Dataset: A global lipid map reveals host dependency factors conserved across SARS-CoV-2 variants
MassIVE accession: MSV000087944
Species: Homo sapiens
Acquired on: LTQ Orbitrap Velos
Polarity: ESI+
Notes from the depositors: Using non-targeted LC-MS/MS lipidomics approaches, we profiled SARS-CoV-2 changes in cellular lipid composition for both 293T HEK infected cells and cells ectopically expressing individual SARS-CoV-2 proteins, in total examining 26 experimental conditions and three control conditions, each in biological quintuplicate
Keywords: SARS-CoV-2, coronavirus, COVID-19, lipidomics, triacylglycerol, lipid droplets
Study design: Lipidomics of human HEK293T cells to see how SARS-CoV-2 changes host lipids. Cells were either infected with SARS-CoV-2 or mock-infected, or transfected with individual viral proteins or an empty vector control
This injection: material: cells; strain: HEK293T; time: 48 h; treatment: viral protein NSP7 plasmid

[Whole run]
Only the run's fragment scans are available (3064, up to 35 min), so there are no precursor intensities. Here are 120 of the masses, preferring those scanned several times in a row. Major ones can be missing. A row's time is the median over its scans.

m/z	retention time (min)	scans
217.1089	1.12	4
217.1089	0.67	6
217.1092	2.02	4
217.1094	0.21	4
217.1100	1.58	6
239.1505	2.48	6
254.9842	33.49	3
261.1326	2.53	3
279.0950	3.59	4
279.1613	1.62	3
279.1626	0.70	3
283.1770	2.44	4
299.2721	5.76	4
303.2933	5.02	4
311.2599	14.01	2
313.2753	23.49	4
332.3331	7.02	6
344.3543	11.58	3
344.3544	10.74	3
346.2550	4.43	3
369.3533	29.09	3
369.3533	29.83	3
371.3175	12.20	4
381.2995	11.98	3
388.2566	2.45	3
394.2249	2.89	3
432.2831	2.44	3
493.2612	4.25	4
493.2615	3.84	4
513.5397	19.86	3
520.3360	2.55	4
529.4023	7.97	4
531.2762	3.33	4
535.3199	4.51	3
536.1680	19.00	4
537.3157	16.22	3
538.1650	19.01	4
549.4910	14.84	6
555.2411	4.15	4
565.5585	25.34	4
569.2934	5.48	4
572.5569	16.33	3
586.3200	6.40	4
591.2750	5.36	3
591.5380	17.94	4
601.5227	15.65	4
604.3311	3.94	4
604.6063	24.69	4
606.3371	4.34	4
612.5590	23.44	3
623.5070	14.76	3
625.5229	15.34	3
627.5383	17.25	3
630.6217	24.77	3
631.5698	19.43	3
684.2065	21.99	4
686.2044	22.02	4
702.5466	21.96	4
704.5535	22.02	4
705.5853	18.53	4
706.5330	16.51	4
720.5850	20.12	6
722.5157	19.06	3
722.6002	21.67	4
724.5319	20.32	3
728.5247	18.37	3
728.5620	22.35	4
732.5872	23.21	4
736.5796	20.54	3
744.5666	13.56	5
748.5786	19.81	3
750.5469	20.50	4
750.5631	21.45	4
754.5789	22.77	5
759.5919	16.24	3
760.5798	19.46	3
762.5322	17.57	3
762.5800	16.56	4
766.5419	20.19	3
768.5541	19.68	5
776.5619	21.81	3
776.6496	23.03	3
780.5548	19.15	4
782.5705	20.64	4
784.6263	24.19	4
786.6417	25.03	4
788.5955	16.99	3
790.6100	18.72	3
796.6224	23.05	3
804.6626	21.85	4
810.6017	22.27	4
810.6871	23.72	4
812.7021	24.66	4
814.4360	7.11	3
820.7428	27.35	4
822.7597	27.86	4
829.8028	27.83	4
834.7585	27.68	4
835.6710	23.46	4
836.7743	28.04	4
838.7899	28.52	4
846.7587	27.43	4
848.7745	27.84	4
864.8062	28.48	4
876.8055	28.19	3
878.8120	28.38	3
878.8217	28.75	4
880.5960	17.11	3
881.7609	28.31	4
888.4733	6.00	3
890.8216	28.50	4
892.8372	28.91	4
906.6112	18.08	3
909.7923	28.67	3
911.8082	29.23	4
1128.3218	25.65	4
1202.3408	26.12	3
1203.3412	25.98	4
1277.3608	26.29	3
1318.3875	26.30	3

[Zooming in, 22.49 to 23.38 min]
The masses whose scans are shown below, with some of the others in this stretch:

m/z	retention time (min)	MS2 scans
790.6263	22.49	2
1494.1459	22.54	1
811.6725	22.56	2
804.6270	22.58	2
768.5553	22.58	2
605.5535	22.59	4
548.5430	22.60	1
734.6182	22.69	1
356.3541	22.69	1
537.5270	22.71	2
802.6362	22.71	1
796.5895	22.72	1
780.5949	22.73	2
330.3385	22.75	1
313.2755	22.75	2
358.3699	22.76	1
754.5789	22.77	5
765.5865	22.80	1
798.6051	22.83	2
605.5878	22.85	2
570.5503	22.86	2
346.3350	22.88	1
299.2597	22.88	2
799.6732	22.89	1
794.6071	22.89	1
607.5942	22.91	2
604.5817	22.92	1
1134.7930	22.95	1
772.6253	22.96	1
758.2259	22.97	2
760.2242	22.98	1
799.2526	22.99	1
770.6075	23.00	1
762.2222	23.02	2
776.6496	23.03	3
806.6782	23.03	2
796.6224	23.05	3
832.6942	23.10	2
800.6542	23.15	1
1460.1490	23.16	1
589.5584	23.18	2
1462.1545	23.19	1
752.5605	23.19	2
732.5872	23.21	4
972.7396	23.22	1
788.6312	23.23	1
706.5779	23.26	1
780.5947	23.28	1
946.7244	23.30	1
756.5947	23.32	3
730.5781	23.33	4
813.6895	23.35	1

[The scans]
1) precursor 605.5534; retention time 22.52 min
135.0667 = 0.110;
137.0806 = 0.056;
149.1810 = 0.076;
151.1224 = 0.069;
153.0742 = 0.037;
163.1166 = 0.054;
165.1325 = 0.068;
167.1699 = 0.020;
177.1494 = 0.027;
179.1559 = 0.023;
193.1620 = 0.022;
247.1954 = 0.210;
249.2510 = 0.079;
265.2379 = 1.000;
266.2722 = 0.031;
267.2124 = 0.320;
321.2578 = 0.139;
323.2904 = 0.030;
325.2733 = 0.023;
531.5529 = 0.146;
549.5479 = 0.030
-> Best ion formula, uncertain: C39H73O4+. A better scan would help confirm this. Some main peaks are unassigned, so the spectrum may be mixed.

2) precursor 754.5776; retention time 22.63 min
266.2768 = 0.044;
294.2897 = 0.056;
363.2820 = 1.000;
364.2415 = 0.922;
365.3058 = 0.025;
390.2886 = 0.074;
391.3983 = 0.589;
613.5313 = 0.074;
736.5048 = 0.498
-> Ion formula C43H81NO7P+; adduct and structure open. Class: Glycerophospholipids. A better scan would help confirm this.

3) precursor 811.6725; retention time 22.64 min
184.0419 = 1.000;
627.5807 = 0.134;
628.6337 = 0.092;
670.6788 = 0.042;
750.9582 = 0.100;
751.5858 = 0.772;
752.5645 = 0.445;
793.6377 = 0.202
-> Best ion formula, uncertain: C47H92N2O6P+. A better scan would help confirm this.

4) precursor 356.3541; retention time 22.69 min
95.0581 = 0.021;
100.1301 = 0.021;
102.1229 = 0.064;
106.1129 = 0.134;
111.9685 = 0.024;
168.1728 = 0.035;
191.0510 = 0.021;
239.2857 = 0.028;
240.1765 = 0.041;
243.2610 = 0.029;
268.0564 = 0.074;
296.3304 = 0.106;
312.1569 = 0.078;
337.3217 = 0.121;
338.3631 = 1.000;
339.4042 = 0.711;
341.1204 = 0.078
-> Ion formula C22H46NO2+; adduct and structure open. Some main peaks are unassigned, so the spectrum may be mixed.

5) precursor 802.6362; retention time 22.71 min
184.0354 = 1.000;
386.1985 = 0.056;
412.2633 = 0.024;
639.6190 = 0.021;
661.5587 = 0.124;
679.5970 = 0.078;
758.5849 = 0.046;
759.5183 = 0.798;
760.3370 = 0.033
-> Best ion formula, uncertain: C45H89NO8P+.

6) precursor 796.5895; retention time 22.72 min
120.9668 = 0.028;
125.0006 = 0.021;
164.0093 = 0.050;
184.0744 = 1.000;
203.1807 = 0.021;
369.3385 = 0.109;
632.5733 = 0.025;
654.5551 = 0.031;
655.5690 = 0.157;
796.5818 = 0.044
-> Ion formula C45H83NO8P+; adduct and structure open. Class: Glycerophospholipids.
Fragment ions: m/z 796.5818 C45H83NO8P+ precursor; m/z 655.5690 C43H75O4+; m/z 369.3385 C23H45O3+; m/z 184.0744 C5H15NO4P+

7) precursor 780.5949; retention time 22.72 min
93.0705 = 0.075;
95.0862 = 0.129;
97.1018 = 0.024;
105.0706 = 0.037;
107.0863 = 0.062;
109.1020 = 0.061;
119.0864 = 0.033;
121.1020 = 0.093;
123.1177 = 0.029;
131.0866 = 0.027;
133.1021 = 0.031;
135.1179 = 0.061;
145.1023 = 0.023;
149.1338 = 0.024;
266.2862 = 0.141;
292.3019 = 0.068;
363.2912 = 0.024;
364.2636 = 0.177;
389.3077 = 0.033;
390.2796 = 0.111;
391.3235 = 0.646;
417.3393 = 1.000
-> Ion formula C45H83NO7P+; adduct and structure open. Class: Glycerophospholipids.
Fragment ions: m/z 417.3393 C27H45O3+; m/z 391.3235 C25H43O3+; m/z 390.2796 C20H41NO4P+; m/z 364.2636 C18H39NO4P+; m/z 292.3019 C20H38N+; m/z 266.2862 C18H36N+; m/z 135.1179 C10H15+; m/z 121.1020 C9H13+; m/z 109.1020 C8H13+; m/z 107.0863 C8H11+; m/z 95.0862 C7H11+; m/z 93.0705 C7H9+

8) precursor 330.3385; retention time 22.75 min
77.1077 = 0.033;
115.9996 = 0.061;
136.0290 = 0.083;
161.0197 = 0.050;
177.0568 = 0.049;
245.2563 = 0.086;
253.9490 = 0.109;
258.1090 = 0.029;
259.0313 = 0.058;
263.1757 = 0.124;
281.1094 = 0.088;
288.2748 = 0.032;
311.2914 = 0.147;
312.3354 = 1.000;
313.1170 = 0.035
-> Best ion formula, uncertain: C20H44NO2+. Some main peaks are unassigned, so the spectrum may be mixed.

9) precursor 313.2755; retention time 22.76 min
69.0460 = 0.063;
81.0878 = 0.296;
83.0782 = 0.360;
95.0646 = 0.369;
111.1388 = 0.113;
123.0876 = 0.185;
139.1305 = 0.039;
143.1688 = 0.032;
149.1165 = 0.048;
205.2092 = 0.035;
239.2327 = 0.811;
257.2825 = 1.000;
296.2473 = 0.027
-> Ion formula C19H37O3+; adduct and structure open. A better scan would help confirm this. Some main peaks are unassigned, so the spectrum may be mixed.

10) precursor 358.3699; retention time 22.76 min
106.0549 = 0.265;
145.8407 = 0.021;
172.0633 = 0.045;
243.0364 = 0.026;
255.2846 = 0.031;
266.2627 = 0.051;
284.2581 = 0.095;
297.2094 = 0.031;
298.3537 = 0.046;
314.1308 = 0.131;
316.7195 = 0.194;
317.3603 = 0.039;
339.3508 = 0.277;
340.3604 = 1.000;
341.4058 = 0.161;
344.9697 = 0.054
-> Ion formula C22H48NO2+; adduct and structure open.
Fragment ions: m/z 340.3604 C22H46NO+

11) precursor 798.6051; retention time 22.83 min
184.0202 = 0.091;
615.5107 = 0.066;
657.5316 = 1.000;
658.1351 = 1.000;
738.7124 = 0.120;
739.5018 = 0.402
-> Ion formula C45H85NO8P+; adduct and structure open. A better scan would help confirm this. Some main peaks are unassigned, so the spectrum may be mixed.

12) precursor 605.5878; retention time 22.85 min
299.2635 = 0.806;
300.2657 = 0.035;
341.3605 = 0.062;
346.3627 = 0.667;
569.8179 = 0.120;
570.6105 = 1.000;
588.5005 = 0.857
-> Likely inorganic or metal-containing ion. A better scan would help confirm this.

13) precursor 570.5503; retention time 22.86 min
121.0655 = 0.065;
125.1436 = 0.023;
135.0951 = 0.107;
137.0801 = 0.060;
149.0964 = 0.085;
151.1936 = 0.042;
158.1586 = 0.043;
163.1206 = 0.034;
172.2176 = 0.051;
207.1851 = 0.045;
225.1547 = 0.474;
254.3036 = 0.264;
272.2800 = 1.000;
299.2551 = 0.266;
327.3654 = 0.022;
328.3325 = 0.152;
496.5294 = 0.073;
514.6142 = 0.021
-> Best ion formula, uncertain: C35H72NO4+. A better scan would help confirm this. Some main peaks are unassigned, so the spectrum may be mixed.

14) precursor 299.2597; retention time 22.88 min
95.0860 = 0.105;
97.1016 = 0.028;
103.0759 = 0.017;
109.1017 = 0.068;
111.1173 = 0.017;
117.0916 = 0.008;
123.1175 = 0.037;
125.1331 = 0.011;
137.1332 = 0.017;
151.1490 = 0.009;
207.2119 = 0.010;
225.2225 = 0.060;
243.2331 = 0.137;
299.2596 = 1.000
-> Ion formula C18H35O3+; adduct and structure open. Class: Glycerolipids.
Fragment ions: m/z 299.2596 C18H35O3+ precursor; m/z 243.2331 C15H31O2+; m/z 225.2225 C15H29O+; m/z 207.2119 C15H27+; m/z 151.1490 C11H19+; m/z 137.1332 C10H17+; m/z 125.1331 C9H17+; m/z 123.1175 C9H15+; m/z 117.0916 C6H13O2+; m/z 111.1173 C8H15+; m/z 109.1017 C8H13+; m/z 103.0759 C5H11O2+; m/z 97.1016 C7H13+; m/z 95.0860 C7H11+

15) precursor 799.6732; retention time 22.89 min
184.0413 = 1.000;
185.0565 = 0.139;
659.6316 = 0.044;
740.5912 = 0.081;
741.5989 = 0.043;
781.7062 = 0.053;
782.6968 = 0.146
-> Likely the lipid SM 41:2;O2 (C46H91N2O6P, [M+H]+). A better scan would help confirm this.
Fragment ions: m/z 184.0413 C11H6NO2+

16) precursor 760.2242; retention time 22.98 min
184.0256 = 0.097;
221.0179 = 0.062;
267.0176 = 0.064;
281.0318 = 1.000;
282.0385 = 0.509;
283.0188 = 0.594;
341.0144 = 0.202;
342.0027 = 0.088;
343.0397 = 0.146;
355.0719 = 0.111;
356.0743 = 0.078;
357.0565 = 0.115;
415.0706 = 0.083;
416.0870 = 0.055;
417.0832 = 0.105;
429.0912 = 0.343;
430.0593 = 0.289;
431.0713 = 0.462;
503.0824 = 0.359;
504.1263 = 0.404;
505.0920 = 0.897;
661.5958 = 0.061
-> Likely siloxane background ion. A better scan would help confirm this.

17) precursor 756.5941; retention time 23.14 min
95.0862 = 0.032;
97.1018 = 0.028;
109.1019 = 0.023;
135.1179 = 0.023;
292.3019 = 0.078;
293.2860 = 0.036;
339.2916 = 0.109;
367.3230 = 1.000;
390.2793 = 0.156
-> Ion formula C43H83NO7P+; adduct and structure open. Class: Glycerophospholipids.
Fragment ions: m/z 390.2793 C20H41NO4P+; m/z 367.3230 C23H43O3+; m/z 339.2916 C21H39O3+; m/z 292.3019 C20H38N+

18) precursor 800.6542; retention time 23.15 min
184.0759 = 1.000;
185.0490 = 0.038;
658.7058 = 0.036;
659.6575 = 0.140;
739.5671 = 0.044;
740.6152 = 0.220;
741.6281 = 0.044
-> Tentatively the lipid PC O-38:2 (C46H90NO7P, [M+H]+). A better scan would help confirm this.
Fragment ions: m/z 184.0759 C12H10NO+

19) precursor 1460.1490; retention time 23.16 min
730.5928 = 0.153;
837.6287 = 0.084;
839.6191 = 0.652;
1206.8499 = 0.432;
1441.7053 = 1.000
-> Best ion formula, uncertain: C82H161N2O14P2+. Another ion of the same compound would help confirm this.

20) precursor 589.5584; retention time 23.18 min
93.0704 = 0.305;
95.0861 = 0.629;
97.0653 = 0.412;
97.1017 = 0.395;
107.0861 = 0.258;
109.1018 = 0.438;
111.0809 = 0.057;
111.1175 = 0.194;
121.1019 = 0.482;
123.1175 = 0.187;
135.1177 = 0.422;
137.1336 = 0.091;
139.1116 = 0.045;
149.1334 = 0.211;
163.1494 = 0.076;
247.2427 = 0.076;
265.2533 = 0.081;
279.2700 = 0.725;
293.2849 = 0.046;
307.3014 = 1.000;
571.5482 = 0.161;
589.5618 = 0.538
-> Ion formula C39H73O3+; adduct and structure open.
Fragment ions: m/z 589.5618 C39H73O3+ precursor; m/z 571.5482 C39H71O2+; m/z 307.3014 C21H39O+; m/z 293.2849 C20H37O+; m/z 279.2700 C19H35O+; m/z 265.2533 C18H33O+; m/z 247.2427 C18H31+; m/z 163.1494 C12H19+; m/z 149.1334 C11H17+; m/z 139.1116 C9H15O+; m/z 137.1336 C10H17+; m/z 135.1177 C10H15+; m/z 123.1175 C9H15+; m/z 121.1019 C9H13+; m/z 111.1175 C8H15+; m/z 111.0809 C7H11O+; m/z 109.1018 C8H13+; m/z 107.0861 C8H11+; m/z 97.1017 C7H13+; m/z 97.0653 C6H9O+; m/z 95.0861 C7H11+; m/z 93.0704 C7H9+

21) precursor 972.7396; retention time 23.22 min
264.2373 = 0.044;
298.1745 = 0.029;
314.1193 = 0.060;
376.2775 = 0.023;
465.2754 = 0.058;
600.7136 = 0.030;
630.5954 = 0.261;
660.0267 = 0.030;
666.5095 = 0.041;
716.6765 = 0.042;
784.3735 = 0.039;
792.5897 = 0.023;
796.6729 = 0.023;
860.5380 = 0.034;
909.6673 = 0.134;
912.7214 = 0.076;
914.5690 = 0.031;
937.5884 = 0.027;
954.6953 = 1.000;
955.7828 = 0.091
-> Best ion formula, uncertain: C54H102NO13+. A better scan would help confirm this.

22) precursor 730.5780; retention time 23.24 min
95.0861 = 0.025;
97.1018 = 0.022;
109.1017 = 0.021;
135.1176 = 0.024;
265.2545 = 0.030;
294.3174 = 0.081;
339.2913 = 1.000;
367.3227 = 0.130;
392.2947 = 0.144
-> Ion formula C41H81NO7P+; adduct and structure open. Class: Glycerophospholipids.
Fragment ions: m/z 392.2947 C20H43NO4P+; m/z 367.3227 C23H43O3+; m/z 339.2913 C21H39O3+; m/z 294.3174 C20H40N+

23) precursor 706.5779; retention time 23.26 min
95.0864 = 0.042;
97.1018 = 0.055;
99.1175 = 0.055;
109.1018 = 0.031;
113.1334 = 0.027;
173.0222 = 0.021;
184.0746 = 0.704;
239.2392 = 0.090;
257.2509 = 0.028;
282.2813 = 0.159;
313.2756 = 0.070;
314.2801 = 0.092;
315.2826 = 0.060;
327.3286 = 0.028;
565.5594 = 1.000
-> Ion formula C39H81NO7P+; adduct and structure open. Class: Glycerophospholipids.
Fragment ions: m/z 565.5594 C37H73O3+; m/z 313.2756 C19H37O3+; m/z 282.2813 C18H36NO+; m/z 239.2392 C16H31O+; m/z 184.0746 C5H15NO4P+; m/z 99.1175 C7H15+; m/z 97.1018 C7H13+; m/z 95.0864 C7H11+

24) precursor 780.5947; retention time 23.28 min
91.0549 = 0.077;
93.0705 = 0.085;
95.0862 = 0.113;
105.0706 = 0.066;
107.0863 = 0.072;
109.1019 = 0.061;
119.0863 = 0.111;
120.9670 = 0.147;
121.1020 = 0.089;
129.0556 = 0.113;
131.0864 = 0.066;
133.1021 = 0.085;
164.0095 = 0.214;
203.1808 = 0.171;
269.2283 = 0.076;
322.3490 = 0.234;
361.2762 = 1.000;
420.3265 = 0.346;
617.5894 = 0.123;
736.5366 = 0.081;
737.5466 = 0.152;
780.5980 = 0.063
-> C45H83NO7P+; most likely C45H82NO7P as [M+H]+. No structure assigned. Class: Glycerophospholipids.
Fragment ions: m/z 780.5980 C45H83NO7P+ precursor; m/z 617.5894 C41H77O3+; m/z 420.3265 C22H47NO4P+; m/z 361.2762 C23H37O3+; m/z 322.3490 C22H44N+; m/z 269.2283 C20H29+; m/z 203.1808 C15H23+; m/z 133.1021 C10H13+; m/z 131.0864 C10H11+; m/z 129.0556 C6H9O3+; m/z 121.1020 C9H13+; m/z 119.0863 C9H11+; m/z 109.1019 C8H13+; m/z 107.0863 C8H11+; m/z 105.0706 C8H9+; m/z 95.0862 C7H11+; m/z 93.0705 C7H9+; m/z 91.0549 C7H7+

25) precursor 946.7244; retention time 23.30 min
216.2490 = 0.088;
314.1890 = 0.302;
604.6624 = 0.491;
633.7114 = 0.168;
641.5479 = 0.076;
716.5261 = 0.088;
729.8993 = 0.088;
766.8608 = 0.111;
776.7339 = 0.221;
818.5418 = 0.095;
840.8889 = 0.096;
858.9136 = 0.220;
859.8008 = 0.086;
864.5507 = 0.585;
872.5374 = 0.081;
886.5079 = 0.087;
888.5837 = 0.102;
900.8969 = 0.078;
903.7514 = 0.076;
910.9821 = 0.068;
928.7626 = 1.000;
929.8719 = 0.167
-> Best ion formula, uncertain: C52H100NO13+. A better scan would help confirm this.

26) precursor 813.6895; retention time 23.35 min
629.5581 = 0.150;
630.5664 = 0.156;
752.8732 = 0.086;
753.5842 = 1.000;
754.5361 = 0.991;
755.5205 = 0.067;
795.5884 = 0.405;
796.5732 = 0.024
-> Best ion formula, uncertain: C47H94N2O6P+. A better scan would help confirm this. Some main peaks are unassigned, so the spectrum may be mixed.

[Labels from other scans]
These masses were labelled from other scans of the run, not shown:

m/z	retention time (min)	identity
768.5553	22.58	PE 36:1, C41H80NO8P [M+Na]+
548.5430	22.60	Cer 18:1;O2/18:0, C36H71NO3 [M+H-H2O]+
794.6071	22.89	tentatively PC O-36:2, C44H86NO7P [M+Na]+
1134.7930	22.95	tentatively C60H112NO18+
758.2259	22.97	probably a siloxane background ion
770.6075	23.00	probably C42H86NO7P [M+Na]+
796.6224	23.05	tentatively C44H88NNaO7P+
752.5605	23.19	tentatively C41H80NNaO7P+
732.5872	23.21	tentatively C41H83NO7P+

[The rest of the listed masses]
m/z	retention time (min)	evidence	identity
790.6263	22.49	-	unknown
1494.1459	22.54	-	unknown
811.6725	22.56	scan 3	tentatively C47H92N2O6P+
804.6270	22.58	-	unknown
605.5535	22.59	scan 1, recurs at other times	tentatively C39H73O4+ (the spectrum may be mixed) (perhaps background, or a peak's tail)
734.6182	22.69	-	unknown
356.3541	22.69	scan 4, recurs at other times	probably C22H46NO2+ (the spectrum may be mixed) (perhaps background, or a peak's tail)
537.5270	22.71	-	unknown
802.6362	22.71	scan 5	tentatively C45H89NO8P+
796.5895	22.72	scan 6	C45H83NO8P+
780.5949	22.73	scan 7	C45H83NO7P+
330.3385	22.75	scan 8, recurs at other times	tentatively C20H44NO2+ (the spectrum may be mixed) (perhaps background, or a peak's tail)
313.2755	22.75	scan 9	probably C19H37O3+ (the spectrum may be mixed)
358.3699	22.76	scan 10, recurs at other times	C22H48NO2+ (perhaps background, or a peak's tail)
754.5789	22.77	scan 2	probably C43H81NO7P+
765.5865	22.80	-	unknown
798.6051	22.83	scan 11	probably C45H85NO8P+ (the spectrum may be mixed)
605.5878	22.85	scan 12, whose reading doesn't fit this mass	unknown
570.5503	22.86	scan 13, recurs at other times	tentatively C35H72NO4+ (the spectrum may be mixed) (perhaps background, or a peak's tail)
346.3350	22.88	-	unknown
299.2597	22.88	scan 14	C18H35O3+
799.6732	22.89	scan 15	likely SM 41:2;O2, C46H91N2O6P [M+H]+
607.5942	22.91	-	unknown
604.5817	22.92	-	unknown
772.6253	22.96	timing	probably [M+H]+ of the molecule that gives 794.6071 (tentatively PC O-36:2)
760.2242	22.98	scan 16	probably a siloxane background ion
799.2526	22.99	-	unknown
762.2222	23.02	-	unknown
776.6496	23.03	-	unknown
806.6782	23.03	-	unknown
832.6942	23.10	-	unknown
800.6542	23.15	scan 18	tentatively PC O-38:2, C46H90NO7P [M+H]+
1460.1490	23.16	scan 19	tentatively C82H161N2O14P2+
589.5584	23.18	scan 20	C39H73O3+
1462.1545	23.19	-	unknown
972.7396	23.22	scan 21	tentatively C54H102NO13+
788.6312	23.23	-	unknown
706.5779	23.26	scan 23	C39H81NO7P+
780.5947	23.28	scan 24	probably C45H82NO7P [M+H]+
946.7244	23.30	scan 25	tentatively C52H100NO13+
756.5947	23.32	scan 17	C43H83NO7P+
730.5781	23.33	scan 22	C41H81NO7P+
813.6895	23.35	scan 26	tentatively C47H94N2O6P+ (the spectrum may be mixed)

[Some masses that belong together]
- At 22.89 min, 2 masses probably come from one molecule, tentatively PC O-36:2 (C44H86NO7P): 794.6071 [M+Na]+ and 772.6253 [M+H]+.